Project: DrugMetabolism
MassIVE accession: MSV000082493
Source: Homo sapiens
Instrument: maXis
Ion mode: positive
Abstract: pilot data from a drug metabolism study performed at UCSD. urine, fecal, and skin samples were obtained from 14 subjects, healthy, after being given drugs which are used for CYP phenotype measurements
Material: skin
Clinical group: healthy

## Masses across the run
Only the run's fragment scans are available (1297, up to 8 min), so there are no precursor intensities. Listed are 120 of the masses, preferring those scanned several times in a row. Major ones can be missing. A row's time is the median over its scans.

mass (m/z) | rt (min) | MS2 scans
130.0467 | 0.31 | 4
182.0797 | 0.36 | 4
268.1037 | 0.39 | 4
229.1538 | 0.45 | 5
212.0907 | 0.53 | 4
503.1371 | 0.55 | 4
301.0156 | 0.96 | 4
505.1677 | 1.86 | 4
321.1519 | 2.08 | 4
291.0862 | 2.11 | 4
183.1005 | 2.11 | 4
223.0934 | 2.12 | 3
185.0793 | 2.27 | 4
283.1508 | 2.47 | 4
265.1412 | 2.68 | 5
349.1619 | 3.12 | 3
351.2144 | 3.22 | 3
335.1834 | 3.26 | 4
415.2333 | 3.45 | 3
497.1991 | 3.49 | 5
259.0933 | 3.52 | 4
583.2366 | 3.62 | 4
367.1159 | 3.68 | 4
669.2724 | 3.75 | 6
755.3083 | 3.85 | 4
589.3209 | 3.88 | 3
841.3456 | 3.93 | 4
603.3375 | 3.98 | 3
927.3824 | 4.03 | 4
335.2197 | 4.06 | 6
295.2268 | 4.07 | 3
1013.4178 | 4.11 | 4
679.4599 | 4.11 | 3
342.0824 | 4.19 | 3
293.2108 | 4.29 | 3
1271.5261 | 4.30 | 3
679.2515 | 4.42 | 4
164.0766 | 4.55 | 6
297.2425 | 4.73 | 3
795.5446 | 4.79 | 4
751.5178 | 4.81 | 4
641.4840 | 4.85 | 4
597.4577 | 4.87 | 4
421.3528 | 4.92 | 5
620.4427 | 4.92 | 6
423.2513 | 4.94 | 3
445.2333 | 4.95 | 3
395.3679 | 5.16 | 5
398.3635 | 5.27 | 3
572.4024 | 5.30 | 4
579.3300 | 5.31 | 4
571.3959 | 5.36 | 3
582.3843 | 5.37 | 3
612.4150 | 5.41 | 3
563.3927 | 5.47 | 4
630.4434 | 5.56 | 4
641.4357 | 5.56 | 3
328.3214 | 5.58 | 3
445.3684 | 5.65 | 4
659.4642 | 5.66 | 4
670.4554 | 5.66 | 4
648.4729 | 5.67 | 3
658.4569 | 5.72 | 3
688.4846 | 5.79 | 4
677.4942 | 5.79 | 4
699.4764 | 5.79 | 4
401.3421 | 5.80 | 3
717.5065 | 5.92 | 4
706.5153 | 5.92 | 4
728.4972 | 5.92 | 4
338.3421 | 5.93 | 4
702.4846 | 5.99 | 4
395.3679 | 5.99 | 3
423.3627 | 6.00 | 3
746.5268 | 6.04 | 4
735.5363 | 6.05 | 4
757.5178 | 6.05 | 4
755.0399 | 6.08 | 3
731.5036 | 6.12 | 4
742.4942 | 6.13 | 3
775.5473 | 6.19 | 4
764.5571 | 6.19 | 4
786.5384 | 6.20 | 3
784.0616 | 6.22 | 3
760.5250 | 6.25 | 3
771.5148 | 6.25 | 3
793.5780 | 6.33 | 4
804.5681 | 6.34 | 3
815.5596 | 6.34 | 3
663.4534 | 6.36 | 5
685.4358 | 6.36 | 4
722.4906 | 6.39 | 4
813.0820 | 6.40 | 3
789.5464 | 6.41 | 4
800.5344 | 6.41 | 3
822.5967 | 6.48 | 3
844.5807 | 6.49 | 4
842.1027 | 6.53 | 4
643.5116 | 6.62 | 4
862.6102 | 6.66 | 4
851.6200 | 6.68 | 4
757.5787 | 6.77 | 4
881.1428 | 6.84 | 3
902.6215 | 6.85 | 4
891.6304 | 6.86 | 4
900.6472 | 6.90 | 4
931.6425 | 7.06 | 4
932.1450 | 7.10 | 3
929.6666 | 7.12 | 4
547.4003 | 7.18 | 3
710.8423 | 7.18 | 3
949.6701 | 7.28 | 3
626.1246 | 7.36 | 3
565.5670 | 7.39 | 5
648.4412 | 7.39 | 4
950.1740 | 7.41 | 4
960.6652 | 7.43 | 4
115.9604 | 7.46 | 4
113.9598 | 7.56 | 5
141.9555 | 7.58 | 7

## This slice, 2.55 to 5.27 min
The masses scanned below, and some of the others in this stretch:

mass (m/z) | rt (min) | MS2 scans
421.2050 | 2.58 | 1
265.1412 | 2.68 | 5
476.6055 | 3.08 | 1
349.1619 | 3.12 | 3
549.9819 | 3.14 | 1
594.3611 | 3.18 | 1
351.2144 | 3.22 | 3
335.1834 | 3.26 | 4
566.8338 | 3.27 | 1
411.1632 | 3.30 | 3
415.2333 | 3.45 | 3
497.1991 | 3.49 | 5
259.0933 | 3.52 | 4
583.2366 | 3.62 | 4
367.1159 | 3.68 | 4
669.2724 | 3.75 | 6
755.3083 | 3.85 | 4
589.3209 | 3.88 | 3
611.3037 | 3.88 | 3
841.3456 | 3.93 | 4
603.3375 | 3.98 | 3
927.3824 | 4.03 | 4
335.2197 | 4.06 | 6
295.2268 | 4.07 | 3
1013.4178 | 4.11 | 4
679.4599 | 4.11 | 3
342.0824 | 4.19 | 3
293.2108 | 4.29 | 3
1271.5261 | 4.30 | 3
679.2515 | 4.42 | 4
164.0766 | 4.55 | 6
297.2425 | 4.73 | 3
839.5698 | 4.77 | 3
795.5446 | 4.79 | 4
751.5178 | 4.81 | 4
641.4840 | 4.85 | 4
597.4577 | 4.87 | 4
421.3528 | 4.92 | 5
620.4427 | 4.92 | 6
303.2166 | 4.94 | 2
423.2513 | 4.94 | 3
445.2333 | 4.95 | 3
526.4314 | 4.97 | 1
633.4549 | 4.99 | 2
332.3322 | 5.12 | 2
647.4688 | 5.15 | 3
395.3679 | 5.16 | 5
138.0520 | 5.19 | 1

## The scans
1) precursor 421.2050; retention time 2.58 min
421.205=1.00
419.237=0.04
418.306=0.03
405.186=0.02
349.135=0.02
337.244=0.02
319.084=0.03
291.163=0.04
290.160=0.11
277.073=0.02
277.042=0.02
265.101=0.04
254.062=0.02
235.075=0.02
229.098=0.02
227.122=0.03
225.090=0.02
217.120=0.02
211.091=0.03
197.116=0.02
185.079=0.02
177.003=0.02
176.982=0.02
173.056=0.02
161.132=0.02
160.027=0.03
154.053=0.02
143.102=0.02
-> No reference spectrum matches. No formula scored well. Fragments with one fitting formula: 161.132 C12H17+.

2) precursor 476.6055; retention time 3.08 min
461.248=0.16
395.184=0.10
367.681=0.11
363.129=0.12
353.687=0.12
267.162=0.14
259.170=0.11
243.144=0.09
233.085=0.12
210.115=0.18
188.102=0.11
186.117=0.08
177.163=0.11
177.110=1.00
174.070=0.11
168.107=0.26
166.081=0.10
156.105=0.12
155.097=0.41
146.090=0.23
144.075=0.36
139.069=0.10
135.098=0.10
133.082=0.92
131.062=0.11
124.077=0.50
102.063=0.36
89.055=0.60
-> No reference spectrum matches. No formula scored well. Fragments with one fitting formula: 146.090 C5H12N3O2+, 144.075 C5H10N3O2+, 124.077 C7H10NO+.

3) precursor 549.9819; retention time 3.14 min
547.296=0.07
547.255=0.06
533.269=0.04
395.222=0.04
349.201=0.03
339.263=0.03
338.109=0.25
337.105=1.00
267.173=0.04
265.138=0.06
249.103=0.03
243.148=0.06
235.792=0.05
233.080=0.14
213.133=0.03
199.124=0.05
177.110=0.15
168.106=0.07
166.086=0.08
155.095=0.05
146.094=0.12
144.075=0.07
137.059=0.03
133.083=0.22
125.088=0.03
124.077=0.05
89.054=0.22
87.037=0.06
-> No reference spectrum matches. No formula scored well. Fragments with one fitting formula: 144.075 C5H10N3O2+, 124.077 C7H10NO+.

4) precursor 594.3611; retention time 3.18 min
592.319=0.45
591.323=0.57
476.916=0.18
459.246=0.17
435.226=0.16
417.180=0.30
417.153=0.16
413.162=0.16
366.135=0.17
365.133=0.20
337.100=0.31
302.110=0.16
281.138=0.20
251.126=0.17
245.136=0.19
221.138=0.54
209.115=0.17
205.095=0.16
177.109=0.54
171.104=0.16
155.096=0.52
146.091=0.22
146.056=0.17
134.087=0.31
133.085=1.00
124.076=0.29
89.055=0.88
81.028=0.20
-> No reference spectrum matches. No formula scored well. Fragments with one fitting formula: 124.076 C7H10NO+.

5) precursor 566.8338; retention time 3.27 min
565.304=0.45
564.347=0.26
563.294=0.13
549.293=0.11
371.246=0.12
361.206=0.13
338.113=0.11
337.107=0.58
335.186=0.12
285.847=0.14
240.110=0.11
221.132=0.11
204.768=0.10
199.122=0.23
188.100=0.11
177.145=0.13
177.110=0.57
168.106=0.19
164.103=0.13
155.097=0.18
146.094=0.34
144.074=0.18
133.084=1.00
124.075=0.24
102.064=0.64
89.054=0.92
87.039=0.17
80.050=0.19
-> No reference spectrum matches. No formula scored well. Fragments with one fitting formula: 102.064 C3H8N3O+, 80.050 C5H6N+.

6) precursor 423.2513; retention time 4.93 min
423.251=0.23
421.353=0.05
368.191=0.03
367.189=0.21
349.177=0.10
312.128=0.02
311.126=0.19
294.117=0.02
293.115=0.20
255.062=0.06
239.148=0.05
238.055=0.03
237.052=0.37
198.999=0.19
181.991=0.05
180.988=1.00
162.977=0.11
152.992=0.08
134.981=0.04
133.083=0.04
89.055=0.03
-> [M+H]+ of C20H39O7P, probably dibutyl 2-dibutoxyphosphorylbutanedioate, CCCCOC(=O)CC(C(=O)OCCCC)P(=O)(OCCCC)OCCCC. Confidence 0.76.
Possible structures for C20H39O7P [M+H]+ (probability): dibutyl 2-dibutoxyphosphorylbutanedioate, CCCCOC(=O)CC(C(=O)OCCCC)P(=O)(OCCCC)OCCCC: 76%; something else: 24%
Annotated peaks: 162.977 = C4H4O5P+; 180.988 = C4H6O6P+; 198.999 = C4H8O7P+; 237.052 = C8H14O6P+; 255.062 = C8H16O7P+; 293.115 = C12H22O6P+; 311.126 = C12H24O7P+; 349.177 = C16H30O6P+; 367.189 = C16H32O7P+; 423.251 = C20H40O7P+ (precursor)

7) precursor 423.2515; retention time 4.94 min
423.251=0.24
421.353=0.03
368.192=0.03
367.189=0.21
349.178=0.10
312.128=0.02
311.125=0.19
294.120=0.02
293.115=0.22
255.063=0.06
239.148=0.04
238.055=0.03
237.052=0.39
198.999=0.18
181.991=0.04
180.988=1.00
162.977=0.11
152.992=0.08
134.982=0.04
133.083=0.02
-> [M+H]+ of C20H39O7P, probably dibutyl 2-dibutoxyphosphorylbutanedioate, CCCCOC(=O)CC(C(=O)OCCCC)P(=O)(OCCCC)OCCCC. Confidence 0.76.
Possible structures for C20H39O7P [M+H]+ (probability): dibutyl 2-dibutoxyphosphorylbutanedioate, CCCCOC(=O)CC(C(=O)OCCCC)P(=O)(OCCCC)OCCCC: 76%; something else: 24%
Annotated peaks: 162.977 = C4H4O5P+; 180.988 = C4H6O6P+; 198.999 = C4H8O7P+; 237.052 = C8H14O6P+; 255.063 = C8H16O7P+; 293.115 = C12H22O6P+; 311.125 = C12H24O7P+; 349.178 = C16H30O6P+; 367.189 = C16H32O7P+; 423.251 = C20H40O7P+ (precursor)

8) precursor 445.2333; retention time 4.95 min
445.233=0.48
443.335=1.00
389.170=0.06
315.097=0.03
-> Elutes with scan 6, and together they fit one molecule, C20H39O7P, as [M+H]+ there and [M+Na]+ here. So this ion is probably C20H39NaO7P+.

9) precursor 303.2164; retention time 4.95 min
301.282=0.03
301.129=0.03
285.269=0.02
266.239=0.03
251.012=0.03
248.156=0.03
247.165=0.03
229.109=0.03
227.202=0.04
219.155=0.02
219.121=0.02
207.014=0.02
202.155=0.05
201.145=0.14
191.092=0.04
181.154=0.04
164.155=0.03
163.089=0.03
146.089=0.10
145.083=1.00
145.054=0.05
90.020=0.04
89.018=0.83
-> The ion is C16H31O5+. A better scan would help confirm this. Much of the strong signal is not assigned to this ion.

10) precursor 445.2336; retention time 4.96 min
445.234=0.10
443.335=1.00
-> Elutes with scan 6, and the two masses fit one molecule, C20H39O7P, as [M+H]+ there and [M+Na]+ here. The ion is then C20H39NaO7P+.

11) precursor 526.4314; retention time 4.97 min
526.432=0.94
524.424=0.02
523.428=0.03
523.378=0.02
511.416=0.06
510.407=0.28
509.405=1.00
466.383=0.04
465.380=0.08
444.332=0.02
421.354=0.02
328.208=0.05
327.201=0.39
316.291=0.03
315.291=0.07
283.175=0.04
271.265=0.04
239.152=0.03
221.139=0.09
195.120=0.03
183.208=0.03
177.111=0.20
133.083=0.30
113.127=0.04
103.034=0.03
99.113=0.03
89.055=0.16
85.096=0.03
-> Ion C27H60NO8+, likely [M+NH4]+ of C27H56O8; structure open. Confidence 0.90. Class: Organooxygen compounds.
Possible structures for C27H56O8 [M+NH4]+ (probability): CCCCCCCCCCCCCOCCOCCOCCOCCOCCOCCOCCO: 23%; CC(C)CCCCCCCCCCOCCOCCOCCOCCOCCOCCOCCO: 16%; something else: 61%
Annotated peaks: 283.175 = C12H27O7+; 327.201 = C14H31O8+; 465.380 = C25H53O7+; 509.405 = C27H57O8+; 526.432 = C27H60NO8+ (precursor)

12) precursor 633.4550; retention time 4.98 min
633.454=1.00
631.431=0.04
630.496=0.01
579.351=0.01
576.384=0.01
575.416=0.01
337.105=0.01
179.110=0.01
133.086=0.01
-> Best ion formula, uncertain: C32H66NaO10+. This ion alone may not settle the call.

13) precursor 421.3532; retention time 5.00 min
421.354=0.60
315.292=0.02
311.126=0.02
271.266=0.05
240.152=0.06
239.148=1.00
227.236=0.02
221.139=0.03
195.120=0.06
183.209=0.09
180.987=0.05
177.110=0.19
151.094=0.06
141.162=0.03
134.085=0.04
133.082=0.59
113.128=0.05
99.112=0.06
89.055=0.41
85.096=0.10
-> Ion C23H49O6+, likely [M+H]+ of C23H48O6; structure open. A better scan would help confirm this. Confidence 0.86.
Possible structures for C23H48O6 [M+H]+ (probability): 2-[2-[2-[2-(2-tridecoxyethoxy)ethoxy]ethoxy]ethoxy]ethanol, CCCCCCCCCCCCCOCCOCCOCCOCCOCCO: 32%; CCCCCCCC(CCCCC)OCCOCCOCCOCCOCCO: 4%; CCCCCCCCC(CCCC)OCCOCCOCCOCCOCCO: 4%; something else: 60%
Annotated peaks: 151.094 = C6H15O4+; 183.209 = C13H27+; 195.120 = C8H19O5+; 239.148 = C10H23O6+; 421.354 = C23H49O6+ (precursor)

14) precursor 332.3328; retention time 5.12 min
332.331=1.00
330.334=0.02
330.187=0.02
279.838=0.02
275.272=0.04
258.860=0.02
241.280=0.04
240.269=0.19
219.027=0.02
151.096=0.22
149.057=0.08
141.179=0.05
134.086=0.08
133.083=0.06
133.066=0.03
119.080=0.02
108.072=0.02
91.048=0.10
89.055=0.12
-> The ion is C23H42N+.

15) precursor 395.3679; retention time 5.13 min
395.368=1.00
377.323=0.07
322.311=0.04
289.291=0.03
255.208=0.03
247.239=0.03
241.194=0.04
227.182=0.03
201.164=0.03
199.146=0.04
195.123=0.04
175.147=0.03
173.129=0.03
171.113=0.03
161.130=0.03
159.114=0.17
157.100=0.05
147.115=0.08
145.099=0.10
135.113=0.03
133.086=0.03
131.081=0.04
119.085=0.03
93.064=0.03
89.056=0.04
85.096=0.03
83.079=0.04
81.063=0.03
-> Best ion formula, uncertain: C29H47+.

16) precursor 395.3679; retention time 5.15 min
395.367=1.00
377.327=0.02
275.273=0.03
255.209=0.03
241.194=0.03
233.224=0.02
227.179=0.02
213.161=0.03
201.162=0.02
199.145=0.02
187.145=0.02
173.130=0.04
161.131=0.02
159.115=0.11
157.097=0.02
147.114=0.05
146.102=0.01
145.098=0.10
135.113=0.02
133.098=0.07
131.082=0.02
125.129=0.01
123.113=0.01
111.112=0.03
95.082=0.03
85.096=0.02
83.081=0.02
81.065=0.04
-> Best ion formula, uncertain: C29H47+. A better scan would help confirm this.

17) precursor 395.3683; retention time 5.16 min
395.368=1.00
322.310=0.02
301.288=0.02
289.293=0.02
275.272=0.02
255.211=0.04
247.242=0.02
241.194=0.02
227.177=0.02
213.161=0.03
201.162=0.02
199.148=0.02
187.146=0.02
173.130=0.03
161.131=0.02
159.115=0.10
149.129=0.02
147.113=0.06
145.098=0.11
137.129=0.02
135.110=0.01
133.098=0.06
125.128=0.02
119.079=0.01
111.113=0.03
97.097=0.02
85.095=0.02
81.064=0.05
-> Best ion formula, uncertain: C29H47+.

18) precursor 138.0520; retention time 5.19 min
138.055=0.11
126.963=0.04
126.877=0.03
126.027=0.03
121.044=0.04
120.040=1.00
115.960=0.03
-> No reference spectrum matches. Formula candidates: C5H9NNaO2+, score 0.13. Neutral losses: H2O to 120.040.

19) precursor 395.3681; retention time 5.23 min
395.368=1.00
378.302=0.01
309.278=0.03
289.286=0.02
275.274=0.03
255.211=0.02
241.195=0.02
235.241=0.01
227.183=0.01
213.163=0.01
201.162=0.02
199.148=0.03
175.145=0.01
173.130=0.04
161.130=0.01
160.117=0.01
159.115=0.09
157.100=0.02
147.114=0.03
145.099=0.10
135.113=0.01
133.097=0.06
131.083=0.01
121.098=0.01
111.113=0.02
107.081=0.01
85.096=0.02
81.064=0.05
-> Best ion formula, uncertain: C29H47+. Confidence 0.88. Class: Steroids and steroid derivatives.
Possible structures (probability): Ikshusterol, CCC(CCC(C)C1CCC2C3C(O)C=C4CC(O)CCC4(C)C3CCC12C)C(C)C as [M+H-2H2O]+: 19%; Stigmast-4-ene-3,6-diol, CCC(CCC(C)C1CCC2C3CC(O)C4=CC(O)CCC4(C)C3CCC12C)C(C)C as [M+H-2H2O]+: 4%; CCC(CCC(C)C1CCC2C3C=CC4=CC=CCC4(C)C3CCC12C)C(C)C as [M+H]+: 4%; something else: 73%
Annotated peaks: 145.099 = C11H13+; 157.100 = C12H13+; 159.115 = C12H15+; 161.130 = C12H17+; 173.130 = C13H17+; 199.148 = C15H19+; 201.162 = C15H21+; 213.163 = C16H21+; 235.241 = C17H31+; 241.195 = C18H25+; 255.211 = C19H27+; 275.274 = C20H35+; 289.286 = C21H37+; 395.368 = C29H47+ (precursor)

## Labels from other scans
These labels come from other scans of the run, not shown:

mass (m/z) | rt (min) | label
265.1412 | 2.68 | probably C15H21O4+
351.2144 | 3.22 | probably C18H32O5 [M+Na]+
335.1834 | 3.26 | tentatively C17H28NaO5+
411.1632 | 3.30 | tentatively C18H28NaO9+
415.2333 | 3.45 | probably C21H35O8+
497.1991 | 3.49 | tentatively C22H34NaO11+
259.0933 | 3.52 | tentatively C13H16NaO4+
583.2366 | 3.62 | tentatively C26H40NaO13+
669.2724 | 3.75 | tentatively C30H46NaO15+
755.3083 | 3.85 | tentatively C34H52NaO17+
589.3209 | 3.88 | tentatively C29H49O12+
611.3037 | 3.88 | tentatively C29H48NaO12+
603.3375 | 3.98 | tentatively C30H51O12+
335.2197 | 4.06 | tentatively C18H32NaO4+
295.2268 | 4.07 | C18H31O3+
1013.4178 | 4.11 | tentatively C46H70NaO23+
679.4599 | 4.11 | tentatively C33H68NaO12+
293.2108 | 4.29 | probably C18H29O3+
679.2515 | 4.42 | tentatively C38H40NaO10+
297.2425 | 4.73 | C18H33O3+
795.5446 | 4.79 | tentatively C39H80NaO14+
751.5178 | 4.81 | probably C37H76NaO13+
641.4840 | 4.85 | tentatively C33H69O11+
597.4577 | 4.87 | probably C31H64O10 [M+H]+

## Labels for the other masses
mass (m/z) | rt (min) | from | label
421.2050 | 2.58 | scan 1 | unlabelled
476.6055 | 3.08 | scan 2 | unlabelled
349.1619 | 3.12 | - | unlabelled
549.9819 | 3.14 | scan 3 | unlabelled
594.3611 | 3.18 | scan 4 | unlabelled
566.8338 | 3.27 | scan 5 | unlabelled
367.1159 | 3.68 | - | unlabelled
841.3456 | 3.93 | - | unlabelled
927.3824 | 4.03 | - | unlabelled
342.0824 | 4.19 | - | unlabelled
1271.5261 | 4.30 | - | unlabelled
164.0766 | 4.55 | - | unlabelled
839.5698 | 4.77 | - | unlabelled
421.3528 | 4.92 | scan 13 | probably C23H48O6 [M+H]+
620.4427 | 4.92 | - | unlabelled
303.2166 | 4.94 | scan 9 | probably C16H31O5+ (the spectrum may be mixed)
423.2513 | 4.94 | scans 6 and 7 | likely dibutyl 2-dibutoxyphosphorylbutanedioate, C20H39O7P [M+H]+, usually a lab contaminant
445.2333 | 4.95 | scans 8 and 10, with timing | probably [M+Na]+ of the molecule that gives 423.2513 (likely dibutyl 2-dibutoxyphosphorylbutanedioate), usually a lab contaminant
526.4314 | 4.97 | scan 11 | probably C27H56O8 [M+NH4]+
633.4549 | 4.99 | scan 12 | tentatively C32H66NaO10+
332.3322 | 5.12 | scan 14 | probably C23H42N+
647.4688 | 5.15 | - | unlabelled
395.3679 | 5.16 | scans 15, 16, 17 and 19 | tentatively C29H47+
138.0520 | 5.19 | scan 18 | unlabelled

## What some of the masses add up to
- At 4.94 min, 2 masses probably come from one molecule, likely dibutyl 2-dibutoxyphosphorylbutanedioate (C20H39O7P), usually a lab contaminant: 423.2513 [M+H]+ and 445.2333 [M+Na]+.